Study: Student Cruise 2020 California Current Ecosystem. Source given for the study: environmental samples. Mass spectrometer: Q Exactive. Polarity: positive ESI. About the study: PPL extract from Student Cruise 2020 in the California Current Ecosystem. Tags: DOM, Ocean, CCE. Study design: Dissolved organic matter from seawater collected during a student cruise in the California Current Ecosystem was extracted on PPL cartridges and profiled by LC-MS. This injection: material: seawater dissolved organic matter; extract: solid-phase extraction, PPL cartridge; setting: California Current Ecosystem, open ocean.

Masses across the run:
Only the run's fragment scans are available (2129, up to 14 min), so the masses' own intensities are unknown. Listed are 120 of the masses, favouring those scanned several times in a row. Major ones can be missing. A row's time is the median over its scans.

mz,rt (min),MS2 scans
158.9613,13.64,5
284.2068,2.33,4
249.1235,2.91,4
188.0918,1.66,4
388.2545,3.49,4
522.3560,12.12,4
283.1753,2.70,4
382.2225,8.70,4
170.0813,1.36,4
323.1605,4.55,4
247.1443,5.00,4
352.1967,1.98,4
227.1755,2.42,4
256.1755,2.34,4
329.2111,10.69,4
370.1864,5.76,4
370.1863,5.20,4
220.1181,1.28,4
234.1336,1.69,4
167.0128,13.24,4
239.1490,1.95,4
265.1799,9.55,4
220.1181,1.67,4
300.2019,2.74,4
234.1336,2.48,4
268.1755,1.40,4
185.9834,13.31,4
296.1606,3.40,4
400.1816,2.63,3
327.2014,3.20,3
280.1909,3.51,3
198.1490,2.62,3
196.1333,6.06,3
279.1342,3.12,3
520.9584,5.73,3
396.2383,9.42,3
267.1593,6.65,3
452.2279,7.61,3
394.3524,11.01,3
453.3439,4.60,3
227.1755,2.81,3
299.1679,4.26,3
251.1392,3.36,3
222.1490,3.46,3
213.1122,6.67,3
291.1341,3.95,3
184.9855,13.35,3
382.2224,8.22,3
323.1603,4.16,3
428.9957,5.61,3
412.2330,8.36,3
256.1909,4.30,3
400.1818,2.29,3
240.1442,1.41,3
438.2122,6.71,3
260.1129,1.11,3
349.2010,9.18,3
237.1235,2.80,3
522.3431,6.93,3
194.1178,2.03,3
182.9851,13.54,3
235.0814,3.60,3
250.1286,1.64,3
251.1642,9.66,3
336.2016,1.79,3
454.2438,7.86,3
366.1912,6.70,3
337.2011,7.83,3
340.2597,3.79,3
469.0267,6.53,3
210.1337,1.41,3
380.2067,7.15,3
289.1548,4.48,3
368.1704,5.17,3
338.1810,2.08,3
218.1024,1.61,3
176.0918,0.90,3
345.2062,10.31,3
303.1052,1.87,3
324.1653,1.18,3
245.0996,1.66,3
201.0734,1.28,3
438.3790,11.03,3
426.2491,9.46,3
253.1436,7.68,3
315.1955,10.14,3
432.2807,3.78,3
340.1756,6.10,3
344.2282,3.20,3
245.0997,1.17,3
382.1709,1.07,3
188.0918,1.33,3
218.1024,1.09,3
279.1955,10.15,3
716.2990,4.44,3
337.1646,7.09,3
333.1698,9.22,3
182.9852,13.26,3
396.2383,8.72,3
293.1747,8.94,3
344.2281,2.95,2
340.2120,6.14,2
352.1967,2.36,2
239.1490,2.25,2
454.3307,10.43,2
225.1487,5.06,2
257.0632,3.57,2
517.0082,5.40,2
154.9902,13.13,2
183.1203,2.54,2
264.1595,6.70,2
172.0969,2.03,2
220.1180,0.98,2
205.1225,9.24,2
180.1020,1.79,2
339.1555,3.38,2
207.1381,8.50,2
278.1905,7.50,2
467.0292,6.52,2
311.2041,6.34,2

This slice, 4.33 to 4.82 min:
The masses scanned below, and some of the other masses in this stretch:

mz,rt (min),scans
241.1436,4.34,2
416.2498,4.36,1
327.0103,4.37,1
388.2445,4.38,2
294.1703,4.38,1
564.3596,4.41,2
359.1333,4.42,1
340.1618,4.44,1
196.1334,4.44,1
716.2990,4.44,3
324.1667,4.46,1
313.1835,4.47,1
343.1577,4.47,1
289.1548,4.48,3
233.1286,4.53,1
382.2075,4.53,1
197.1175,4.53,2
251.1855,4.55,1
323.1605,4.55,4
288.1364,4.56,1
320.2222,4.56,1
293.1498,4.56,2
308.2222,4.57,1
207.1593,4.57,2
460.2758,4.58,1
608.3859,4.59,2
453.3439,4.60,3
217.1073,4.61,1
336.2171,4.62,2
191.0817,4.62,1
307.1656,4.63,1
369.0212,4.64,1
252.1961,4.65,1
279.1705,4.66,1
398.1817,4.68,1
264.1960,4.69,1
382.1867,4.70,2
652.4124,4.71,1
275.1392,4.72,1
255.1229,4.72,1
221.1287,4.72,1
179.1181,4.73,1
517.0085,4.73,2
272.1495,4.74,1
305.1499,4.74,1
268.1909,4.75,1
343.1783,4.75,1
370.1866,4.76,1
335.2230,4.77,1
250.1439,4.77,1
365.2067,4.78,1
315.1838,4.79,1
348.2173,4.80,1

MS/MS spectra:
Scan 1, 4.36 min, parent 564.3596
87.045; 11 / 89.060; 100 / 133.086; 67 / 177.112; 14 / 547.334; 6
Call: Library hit: dodecaethylene glycol; C24H50O13; [M+NH4]+; OCCOCCOCCOCCOCCOCCOCCOCCOCCOCCOCCOCCO.
Peaks: 87.045: C4H7O2+; 89.060: C4H9O2+ from *CCOCCO; 177.112: C8H17O4+ from *CCOCCOCCOCCO; 547.334: C24H51O13+ loss of NH3

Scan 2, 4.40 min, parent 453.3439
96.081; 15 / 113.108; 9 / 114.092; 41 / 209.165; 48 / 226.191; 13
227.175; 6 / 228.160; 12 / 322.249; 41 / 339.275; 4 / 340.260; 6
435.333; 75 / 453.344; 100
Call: Ion formula C24H45N4O4+; adduct and structure open. (p = 0.99).
Peaks: 96.081: C6H10N+; 113.108: C6H13N2+; 114.092: C6H12NO+; 209.165: C12H21N2O+; 226.191: C12H24N3O+; 227.175: C12H23N2O2+; 228.160: C12H22NO3+; 322.249: C18H32N3O2+; 340.260: C18H34N3O3+; 435.333: C24H43N4O3+ loss of H2O; 453.344: precursor

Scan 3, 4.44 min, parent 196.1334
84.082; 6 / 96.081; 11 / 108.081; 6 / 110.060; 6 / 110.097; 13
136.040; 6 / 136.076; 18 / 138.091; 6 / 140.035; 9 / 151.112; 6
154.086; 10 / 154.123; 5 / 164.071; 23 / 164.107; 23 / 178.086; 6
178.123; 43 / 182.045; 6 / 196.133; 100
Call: Ion formula C11H18NO2+; adduct and structure open. This ion alone may not settle the call. (p = 0.94).
Peaks: 151.112: C10H15O+ loss of CH3NO; 154.086: C8H12NO2+ loss of C3H6; 154.123: C9H16NO+ loss of C2H2O; 164.107: C10H14NO+ loss of CH4O; 178.123: C11H16NO+ loss of H2O; 196.133: precursor

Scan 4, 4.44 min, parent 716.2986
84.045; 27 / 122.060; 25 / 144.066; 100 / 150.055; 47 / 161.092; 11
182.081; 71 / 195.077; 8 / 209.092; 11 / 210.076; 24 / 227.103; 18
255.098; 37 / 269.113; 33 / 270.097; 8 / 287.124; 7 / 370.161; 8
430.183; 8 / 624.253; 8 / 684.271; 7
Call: Best ion formula, uncertain: C30H46N5O15+. (p = 0.54).
Peaks: 84.045: C4H6NO+; 122.060: C7H8NO+; 144.066: C6H10NO3+; 150.055: C8H8NO2+; 161.092: C6H13N2O3+; 182.081: C9H12NO3+; 195.077: C9H11N2O3+; 209.092: C10H13N2O3+; 210.076: C10H12NO4+; 227.103: C10H15N2O4+; 255.098: C11H15N2O5+; 269.113: C12H17N2O5+; 370.161: C28H20N+; 430.183: C18H28N3O9+; 624.253: C27H38N5O12+ loss of C3H8O3

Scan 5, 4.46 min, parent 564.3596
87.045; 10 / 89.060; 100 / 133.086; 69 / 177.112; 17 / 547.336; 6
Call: [M+NH4]+ of dodecaethylene glycol (C24H50O13); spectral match. OCCOCCOCCOCCOCCOCCOCCOCCOCCOCCOCCOCCO.
Peaks: 87.045: C4H7O2+; 89.060: C4H9O2+ from *CCOCCO; 177.112: C8H17O4+ from *CCOCCOCCOCCO; 547.336: C24H51O13+ loss of NH3

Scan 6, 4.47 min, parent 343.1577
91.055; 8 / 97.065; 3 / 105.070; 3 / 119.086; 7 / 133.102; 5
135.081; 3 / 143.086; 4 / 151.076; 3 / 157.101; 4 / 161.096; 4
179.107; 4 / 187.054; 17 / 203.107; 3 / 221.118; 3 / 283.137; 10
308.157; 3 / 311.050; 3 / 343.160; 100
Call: Precursor loses C2H4O2 to 283.137. Small ions: 157.101 C12H13+, 151.076 C9H11O2+, 143.086 C11H11+, 135.081 C9H11O+, 119.086 C9H11+, 105.070 C8H9+, 97.065 C6H9O+, 91.055 C7H7+. Commonly read as 91.055 (benzyl or tropylium), though other structures fit.

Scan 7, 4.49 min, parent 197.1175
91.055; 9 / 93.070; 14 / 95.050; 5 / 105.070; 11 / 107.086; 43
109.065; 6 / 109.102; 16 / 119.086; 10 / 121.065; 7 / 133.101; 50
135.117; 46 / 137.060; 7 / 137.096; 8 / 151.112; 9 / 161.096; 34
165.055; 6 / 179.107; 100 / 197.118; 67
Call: Neutral formula C11H16O3 ([M+H]+); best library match Loliolide, SMILES CC1(C)CC(O)CC2(C)OC(=O)C=C12.
Peaks: 91.055: C7H7+; 93.070: C7H9+; 95.050: C6H7O+; 105.070: C8H9+ loss of C3H8O3; 107.086: C8H11+ loss of C3H6O3; 109.065: C7H9O+ loss of C4H8O2; 109.102: C8H13+ loss of C3H4O3; 119.086: C9H11+ loss of C2H6O3; 121.065: C8H9O+ loss of C3H8O2; 135.117: C10H15+ loss of CH2O3; 137.060: C8H9O2+ loss of C3H8O; 137.096: C9H13O+ loss of C2H4O2; 151.112: C10H15O+ loss of CH2O2; 161.096: C11H13O+ loss of 2 H2O; 179.107: C11H15O2+ loss of H2O; 197.118: precursor

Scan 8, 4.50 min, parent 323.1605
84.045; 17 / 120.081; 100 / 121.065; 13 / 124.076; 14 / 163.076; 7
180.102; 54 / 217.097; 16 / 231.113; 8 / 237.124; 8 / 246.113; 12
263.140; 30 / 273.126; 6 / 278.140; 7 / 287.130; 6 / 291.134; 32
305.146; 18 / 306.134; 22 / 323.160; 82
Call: Ion C16H23N2O5+, likely [M+H]+ of C16H22N2O5; structure open. (p = 0.90). Class: Carboxylic acids and derivatives.
Candidates for C16H22N2O5 [M+H]+, with the chance of each: COC(=O)C(N)CCC(=O)NC(Cc1ccccc1)C(=O)OC (in silico) (0.19); none of these (0.81)
Peaks: 84.045: C4H6NO+; 120.081: C8H10N+; 121.065: C8H9O+; 124.076: C7H10NO+; 163.076: C10H11O2+; 180.102: C10H14NO2+; 217.097: C12H13N2O2+; 231.113: C13H15N2O2+ loss of C3H8O3; 237.124: C12H17N2O3+ loss of C4H6O2; 246.113: C14H16NO3+ loss of C2H7NO2; 263.140: C14H19N2O3+ loss of C2H4O2; 278.140: C15H20NO4+ loss of CH3NO; 291.134: C15H19N2O4+ loss of CH4O; 306.134: C16H20NO5+ loss of NH3; 323.160: precursor

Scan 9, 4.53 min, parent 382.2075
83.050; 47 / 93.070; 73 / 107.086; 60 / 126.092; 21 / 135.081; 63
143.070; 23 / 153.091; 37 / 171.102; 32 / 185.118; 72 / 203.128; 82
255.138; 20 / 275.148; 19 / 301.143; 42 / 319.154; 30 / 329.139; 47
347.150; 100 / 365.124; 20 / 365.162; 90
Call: Best ion formula, uncertain: C16H32NO9+. (p = 0.81).
Peaks: 83.050: C5H7O+; 93.070: C7H9+; 107.086: C8H11+; 126.092: C7H12NO+; 135.081: C9H11O+; 143.070: C7H11O3+; 153.091: C9H13O2+; 171.102: C9H15O3+; 185.118: C10H17O3+; 203.128: C10H19O4+

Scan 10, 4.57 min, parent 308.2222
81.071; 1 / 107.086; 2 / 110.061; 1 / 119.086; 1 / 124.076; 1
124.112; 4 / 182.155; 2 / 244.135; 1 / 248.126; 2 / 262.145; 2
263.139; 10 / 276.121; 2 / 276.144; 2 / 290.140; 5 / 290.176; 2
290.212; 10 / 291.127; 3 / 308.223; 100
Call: Ion formula C18H30NO3+; adduct and structure open. (p = 0.91).
Peaks: 81.071: C6H9+; 107.086: C8H11+; 110.061: C6H8NO+; 119.086: C9H11+; 124.076: C7H10NO+; 124.112: C8H14N+; 182.155: C11H20NO+; 290.212: C18H28NO2+ loss of H2O; 308.223: precursor

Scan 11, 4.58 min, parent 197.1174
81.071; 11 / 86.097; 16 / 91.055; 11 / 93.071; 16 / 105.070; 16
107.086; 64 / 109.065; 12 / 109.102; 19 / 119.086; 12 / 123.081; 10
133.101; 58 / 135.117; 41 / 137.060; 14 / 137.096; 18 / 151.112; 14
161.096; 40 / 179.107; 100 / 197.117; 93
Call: Neutral formula C11H16O3 ([M+H]+); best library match Loliolide, SMILES CC1(C)CC(O)CC2(C)OC(=O)C=C12.
Peaks: 81.071: C6H9+; 91.055: C7H7+; 93.071: C7H9+; 105.070: C8H9+ loss of C3H8O3; 107.086: C8H11+ loss of C3H6O3; 109.065: C7H9O+ loss of C4H8O2; 109.102: C8H13+ loss of C3H4O3; 119.086: C9H11+ loss of C2H6O3; 123.081: C8H11O+ loss of C3H6O2; 135.117: C10H15+ loss of CH2O3; 137.060: C8H9O2+ loss of C3H8O; 137.096: C9H13O+ loss of C2H4O2; 151.112: C10H15O+ loss of CH2O2; 161.096: C11H13O+ loss of 2 H2O; 179.107: C11H15O2+ loss of H2O; 197.117: precursor

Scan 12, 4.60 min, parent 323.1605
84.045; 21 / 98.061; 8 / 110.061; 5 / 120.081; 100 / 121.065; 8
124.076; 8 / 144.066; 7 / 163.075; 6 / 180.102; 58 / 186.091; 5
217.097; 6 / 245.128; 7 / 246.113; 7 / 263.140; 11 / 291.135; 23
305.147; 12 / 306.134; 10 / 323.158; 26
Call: Ion C16H23N2O5+, likely [M+H]+ of C16H22N2O5; structure open. (p = 0.96).
Candidates for C16H22N2O5 [M+H]+, with the chance of each: COC(=O)C(N)CCC(=O)NC(Cc1ccccc1)C(=O)OC (in silico) (0.19); none of these (0.81)
Peaks: 84.045: C4H6NO+; 98.061: C5H8NO+; 110.061: C6H8NO+; 120.081: C8H10N+; 121.065: C8H9O+; 124.076: C7H10NO+; 144.066: C6H10NO3+; 163.075: C10H11O2+; 180.102: C10H14NO2+; 217.097: C12H13N2O2+; 246.113: C14H16NO3+ loss of C2H7NO2; 263.140: C14H19N2O3+ loss of C2H4O2; 291.135: C15H19N2O4+ loss of CH4O; 306.134: C16H20NO5+ loss of NH3; 323.158: precursor

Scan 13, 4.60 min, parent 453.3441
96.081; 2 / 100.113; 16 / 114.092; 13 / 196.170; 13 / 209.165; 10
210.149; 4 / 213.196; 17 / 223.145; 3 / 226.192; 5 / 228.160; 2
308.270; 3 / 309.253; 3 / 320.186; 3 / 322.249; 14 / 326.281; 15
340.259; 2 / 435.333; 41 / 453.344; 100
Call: Ion C24H45N4O4+, likely [M+H]+ of C24H44N4O4; structure open. (p = 0.99). Class: Lactams.
Candidates for C24H44N4O4 [M+H]+, with the chance of each: O=C1CCCCCNC(=O)CCCCCNC(=O)CCCCC(=O)NCCCCCCN1 (in silico) (0.09); O=C1CCCCC(=O)NCCCCCCNC(=O)CCCCC(=O)NCCCCCCN1 (0.08); O=C1CCCCCNC(=O)CCCCCNC(=O)CCCCCNC(=O)CCCCCN1 (0.06); none of these (0.77)
Peaks: 96.081: C6H10N+; 100.113: C6H14N+; 114.092: C6H12NO+; 196.170: C12H22NO+; 209.165: C12H21N2O+; 210.149: C12H20NO2+; 213.196: C12H25N2O+; 223.145: C12H19N2O2+; 226.192: C12H24N3O+; 228.160: C12H22NO3+; 308.270: C18H34N3O+; 322.249: C18H32N3O2+; 326.281: C18H36N3O2+; 435.333: C24H43N4O3+ loss of H2O; 453.344: precursor

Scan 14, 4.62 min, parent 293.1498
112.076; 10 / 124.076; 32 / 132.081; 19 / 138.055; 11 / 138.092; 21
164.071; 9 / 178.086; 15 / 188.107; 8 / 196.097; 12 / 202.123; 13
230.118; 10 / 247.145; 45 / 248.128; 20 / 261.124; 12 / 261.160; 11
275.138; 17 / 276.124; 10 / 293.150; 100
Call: Ion formula C15H21N2O4+; adduct and structure open. (p = 0.99).
Peaks: 112.076: C6H10NO+; 124.076: C7H10NO+; 132.081: C9H10N+; 138.055: C7H8NO2+; 138.092: C8H12NO+; 164.071: C9H10NO2+; 178.086: C10H12NO2+; 188.107: C12H14NO+; 196.097: C10H14NO3+ loss of C5H7NO; 202.123: C13H16NO+ loss of C2H5NO3; 230.118: C14H16NO2+ loss of CH5NO2; 247.145: C14H19N2O2+ loss of CH2O2; 248.128: C14H18NO3+ loss of CH3NO; 261.124: C14H17N2O3+ loss of CH4O; 276.124: C15H18NO4+ loss of NH3; 293.150: precursor

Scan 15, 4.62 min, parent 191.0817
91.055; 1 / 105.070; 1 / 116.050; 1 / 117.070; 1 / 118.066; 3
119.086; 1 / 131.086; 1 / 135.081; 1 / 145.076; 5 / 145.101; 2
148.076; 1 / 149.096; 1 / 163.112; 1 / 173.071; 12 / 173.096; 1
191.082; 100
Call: Ion C10H11N2O2+, likely [M+H]+ of C10H10N2O2; structure open. (p = 0.73).
Peaks: 91.055: C7H7+; 105.070: C8H9+ loss of C2H2N2O2; 116.050: C8H6N+ loss of C2H5NO2; 117.070: C9H9+ loss of CH2N2O2; 118.066: C8H8N+ loss of C2H3NO2; 119.086: C9H11+ loss of CN2O2; 135.081: C9H11O+ loss of CN2O; 145.076: C9H9N2+ loss of CH2O2; 148.076: C9H10NO+ loss of HNCO; 173.071: C10H9N2O+ loss of H2O; 191.082: precursor

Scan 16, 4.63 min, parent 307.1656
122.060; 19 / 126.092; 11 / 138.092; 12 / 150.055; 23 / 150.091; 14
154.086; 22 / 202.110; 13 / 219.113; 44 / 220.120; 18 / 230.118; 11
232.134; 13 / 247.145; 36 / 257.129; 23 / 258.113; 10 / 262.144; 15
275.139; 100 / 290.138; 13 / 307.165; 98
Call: Ion formula C16H23N2O4+; adduct and structure open. (p = 0.98).
Peaks: 122.060: C7H8NO+; 126.092: C7H12NO+; 138.092: C8H12NO+; 150.055: C8H8NO2+; 150.091: C9H12NO+; 154.086: C8H12NO2+; 202.110: C12H14N2O+•; 219.113: C12H15N2O2+ loss of C4H8O2; 220.120: C12H16N2O2+•; 230.118: C14H16NO2+ loss of C2H7NO2; 232.134: C14H18NO2+ loss of C2H5NO2; 247.145: C14H19N2O2+ loss of C2H4O2; 257.129: C15H17N2O2+; 258.113: C15H16NO3+; 262.144: C15H20NO3+ loss of CH3NO; 275.139: C15H19N2O3+ loss of CH4O; 307.165: precursor

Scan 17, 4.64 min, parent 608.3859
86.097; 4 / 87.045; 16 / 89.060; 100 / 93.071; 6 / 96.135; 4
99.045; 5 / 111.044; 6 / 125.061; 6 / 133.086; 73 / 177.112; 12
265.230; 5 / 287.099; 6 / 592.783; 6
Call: [M+NH4]+ of C26H54O14: HO-PEG13-OH, OCCOCCOCCOCCOCCOCCOCCOCCOCCOCCOCCOCCOCCO. (p = 0.95).
Candidates for C26H54O14 [M+NH4]+, with the chance of each: HO-PEG13-OH, OCCOCCOCCOCCOCCOCCOCCOCCOCCOCCOCCOCCOCCO (0.95); none of these (0.05)
Peaks: 87.045: C4H7O2+; 89.060: C4H9O2+ from *CCOCCO; 93.071: C7H9+; 99.045: C5H7O2+; 111.044: C6H7O2+; 125.061: C7H9O2+; 177.112: C8H17O4+ from *CCOCCOCCOCCO; 287.099: C9H19O10+

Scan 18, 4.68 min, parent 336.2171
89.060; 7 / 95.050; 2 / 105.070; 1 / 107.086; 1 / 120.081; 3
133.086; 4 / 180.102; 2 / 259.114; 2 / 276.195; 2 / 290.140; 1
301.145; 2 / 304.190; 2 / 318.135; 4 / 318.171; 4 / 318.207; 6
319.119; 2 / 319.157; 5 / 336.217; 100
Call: Ion formula C19H30NO4+; adduct and structure open. (p = 0.97).
Peaks: 95.050: C6H7O+; 105.070: C8H9+; 107.086: C8H11+; 120.081: C8H10N+; 180.102: C10H14NO2+; 318.207: C19H28NO3+ loss of H2O; 336.217: precursor

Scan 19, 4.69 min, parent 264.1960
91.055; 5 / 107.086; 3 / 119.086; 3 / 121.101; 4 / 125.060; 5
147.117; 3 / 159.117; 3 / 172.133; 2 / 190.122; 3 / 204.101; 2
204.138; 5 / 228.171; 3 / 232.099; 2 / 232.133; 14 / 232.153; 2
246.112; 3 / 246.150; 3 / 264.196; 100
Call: Ion C16H26NO2+, likely [M+H]+ of C16H25NO2; structure open. (p = 0.84).
Peaks: 91.055: C7H7+; 107.086: C8H11+; 119.086: C9H11+; 121.101: C9H13+; 125.060: C7H9O2+; 147.117: C11H15+; 159.117: C12H15+; 172.133: C9H18NO2+ loss of C7H8; 190.122: C12H16NO+ loss of C4H10O; 204.138: C13H18NO+ loss of C3H8O; 264.196: precursor

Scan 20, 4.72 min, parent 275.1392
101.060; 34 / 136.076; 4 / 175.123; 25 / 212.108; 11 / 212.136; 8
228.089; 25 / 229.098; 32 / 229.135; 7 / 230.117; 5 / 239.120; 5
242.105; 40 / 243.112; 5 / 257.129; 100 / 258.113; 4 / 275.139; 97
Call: Ion formula C15H19N2O3+; adduct and structure open. (p = 1.00).
Peaks: 101.060: C5H9O2+; 136.076: C8H10NO+; 175.123: C11H15N2+; 212.108: C14H14NO+ loss of CH5NO2; 229.098: C13H13N2O2+ loss of C2H6O; 229.135: C14H17N2O+ loss of CH2O2; 242.105: C14H14N2O2+•; 257.129: C15H17N2O2+ loss of H2O; 258.113: C15H16NO3+ loss of NH3; 275.139: precursor

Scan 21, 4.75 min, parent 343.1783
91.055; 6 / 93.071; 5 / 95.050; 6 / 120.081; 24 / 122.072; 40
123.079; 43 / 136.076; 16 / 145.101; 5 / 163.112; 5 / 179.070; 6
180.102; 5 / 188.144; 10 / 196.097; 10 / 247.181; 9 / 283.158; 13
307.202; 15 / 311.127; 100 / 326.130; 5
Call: Precursor loses HCl to 307.202, C2H4O2 to 283.158. Small ions: 136.076 C8H10NO+, 122.072 C6H8N3+, 120.081 C8H10N+, 95.050 C6H7O+, 91.055 C7H7+. Commonly read as 136.076 (tyrosine immonium), 120.081 (phenylalanine immonium), though other structures fit.

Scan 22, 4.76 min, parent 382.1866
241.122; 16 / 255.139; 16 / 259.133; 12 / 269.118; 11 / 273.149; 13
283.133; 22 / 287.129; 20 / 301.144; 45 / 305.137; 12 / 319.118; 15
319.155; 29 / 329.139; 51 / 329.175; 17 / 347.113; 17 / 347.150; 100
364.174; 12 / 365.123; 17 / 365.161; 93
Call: Ion formula C19H28NO7+; adduct and structure open. (p = 1.00).
Peaks: 241.122: C16H17O2+; 255.139: C17H19O2+; 259.133: C16H19O3+; 269.118: C17H17O3+; 273.149: C17H21O3+; 283.133: C18H19O3+; 287.129: C17H19O4+; 301.144: C18H21O4+; 319.118: C17H19O6+; 319.155: C18H23O5+ loss of CH5NO2; 329.139: C19H21O5+ loss of 2 H2O + NH3; 347.150: C19H23O6+ loss of H2O + NH3; 365.161: C19H25O7+ loss of NH3

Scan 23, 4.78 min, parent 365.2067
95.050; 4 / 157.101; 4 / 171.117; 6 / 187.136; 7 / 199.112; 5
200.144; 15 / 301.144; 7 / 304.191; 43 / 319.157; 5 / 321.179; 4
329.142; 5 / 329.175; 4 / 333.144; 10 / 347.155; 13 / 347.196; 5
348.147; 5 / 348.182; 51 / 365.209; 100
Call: Precursor loses NH3 to 348.182, H2O to 347.196. Formula candidates: C19H29N2O5+, score 0.95. Top candidate: [M+H]+ of C19H28N2O5. If C19H29N2O5+: assigned ions: 348.182 C19H26NO5+, 304.191 C18H26NO3+, 301.144 C18H21O4+, 200.144 C14H18N+, 199.112 C14H15O+, 171.117 C13H15+, 157.101 C12H13+, 95.050 C6H7O+.

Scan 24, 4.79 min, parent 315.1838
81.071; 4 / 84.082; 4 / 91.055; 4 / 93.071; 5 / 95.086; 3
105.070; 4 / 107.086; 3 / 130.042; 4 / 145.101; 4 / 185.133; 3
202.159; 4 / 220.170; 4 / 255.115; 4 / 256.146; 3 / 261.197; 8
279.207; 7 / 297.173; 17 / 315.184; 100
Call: Precursor loses H2O to 297.173, HCl to 279.207. Small ions: 107.086 C8H11+, 105.070 C8H9+, 95.086 C7H11+, 93.071 C7H9+, 91.055 C7H7+, 81.071 C6H9+. Commonly read as 91.055 (benzyl or tropylium), though other structures fit.

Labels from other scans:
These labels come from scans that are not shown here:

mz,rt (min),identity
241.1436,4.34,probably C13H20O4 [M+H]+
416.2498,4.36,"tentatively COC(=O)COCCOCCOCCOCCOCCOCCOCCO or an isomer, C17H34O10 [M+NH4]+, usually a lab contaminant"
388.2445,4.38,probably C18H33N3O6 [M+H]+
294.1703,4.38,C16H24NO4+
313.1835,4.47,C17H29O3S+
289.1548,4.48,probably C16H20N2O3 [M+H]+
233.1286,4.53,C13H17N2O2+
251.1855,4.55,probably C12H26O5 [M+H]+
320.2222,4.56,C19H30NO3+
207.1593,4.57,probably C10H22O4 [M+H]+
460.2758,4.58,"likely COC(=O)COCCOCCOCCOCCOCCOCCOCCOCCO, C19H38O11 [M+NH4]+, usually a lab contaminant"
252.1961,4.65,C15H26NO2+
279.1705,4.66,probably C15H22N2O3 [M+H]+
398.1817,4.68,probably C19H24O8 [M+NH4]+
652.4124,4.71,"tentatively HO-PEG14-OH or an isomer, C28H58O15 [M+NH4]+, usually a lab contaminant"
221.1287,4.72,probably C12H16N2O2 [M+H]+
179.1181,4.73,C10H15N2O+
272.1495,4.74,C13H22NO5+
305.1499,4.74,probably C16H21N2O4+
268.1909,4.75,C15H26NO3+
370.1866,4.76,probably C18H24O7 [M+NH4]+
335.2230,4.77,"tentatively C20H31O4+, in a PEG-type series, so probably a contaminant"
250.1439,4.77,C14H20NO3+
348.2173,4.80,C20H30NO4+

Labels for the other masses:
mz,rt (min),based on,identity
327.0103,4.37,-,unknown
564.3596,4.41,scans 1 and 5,"putatively dodecaethylene glycol, C24H50O13 [M+NH4]+, usually a lab contaminant"
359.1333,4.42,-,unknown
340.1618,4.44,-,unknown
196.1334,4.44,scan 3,probably C11H18NO2+
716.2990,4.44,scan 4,tentatively C30H46N5O15+
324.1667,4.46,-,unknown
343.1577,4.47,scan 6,unknown
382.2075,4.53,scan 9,tentatively C16H32NO9+
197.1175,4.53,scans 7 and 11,"putatively Loliolide, C11H16O3 [M+H]+"
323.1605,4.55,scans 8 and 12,probably C16H22N2O5 [M+H]+
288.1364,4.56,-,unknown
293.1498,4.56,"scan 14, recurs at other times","C15H21N2O4+ (perhaps background, or a peak's tail)"
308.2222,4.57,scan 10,C18H30NO3+
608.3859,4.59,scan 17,"HO-PEG13-OH, C26H54O14 [M+NH4]+, usually a lab contaminant"
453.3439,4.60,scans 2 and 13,probably C24H44N4O4 [M+H]+
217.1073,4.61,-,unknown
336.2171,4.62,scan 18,C19H30NO4+
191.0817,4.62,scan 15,probably C10H10N2O2 [M+H]+
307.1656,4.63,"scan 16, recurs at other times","C16H23N2O4+ (perhaps background, or a peak's tail)"
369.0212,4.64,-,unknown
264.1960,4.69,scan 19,probably C16H25NO2 [M+H]+
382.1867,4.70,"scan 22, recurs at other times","C19H28NO7+ (perhaps background, or a peak's tail)"
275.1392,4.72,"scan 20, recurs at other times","C15H19N2O3+ (perhaps background, or a peak's tail)"
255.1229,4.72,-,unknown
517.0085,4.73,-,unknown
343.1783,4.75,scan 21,unknown
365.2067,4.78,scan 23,unknown
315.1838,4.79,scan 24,unknown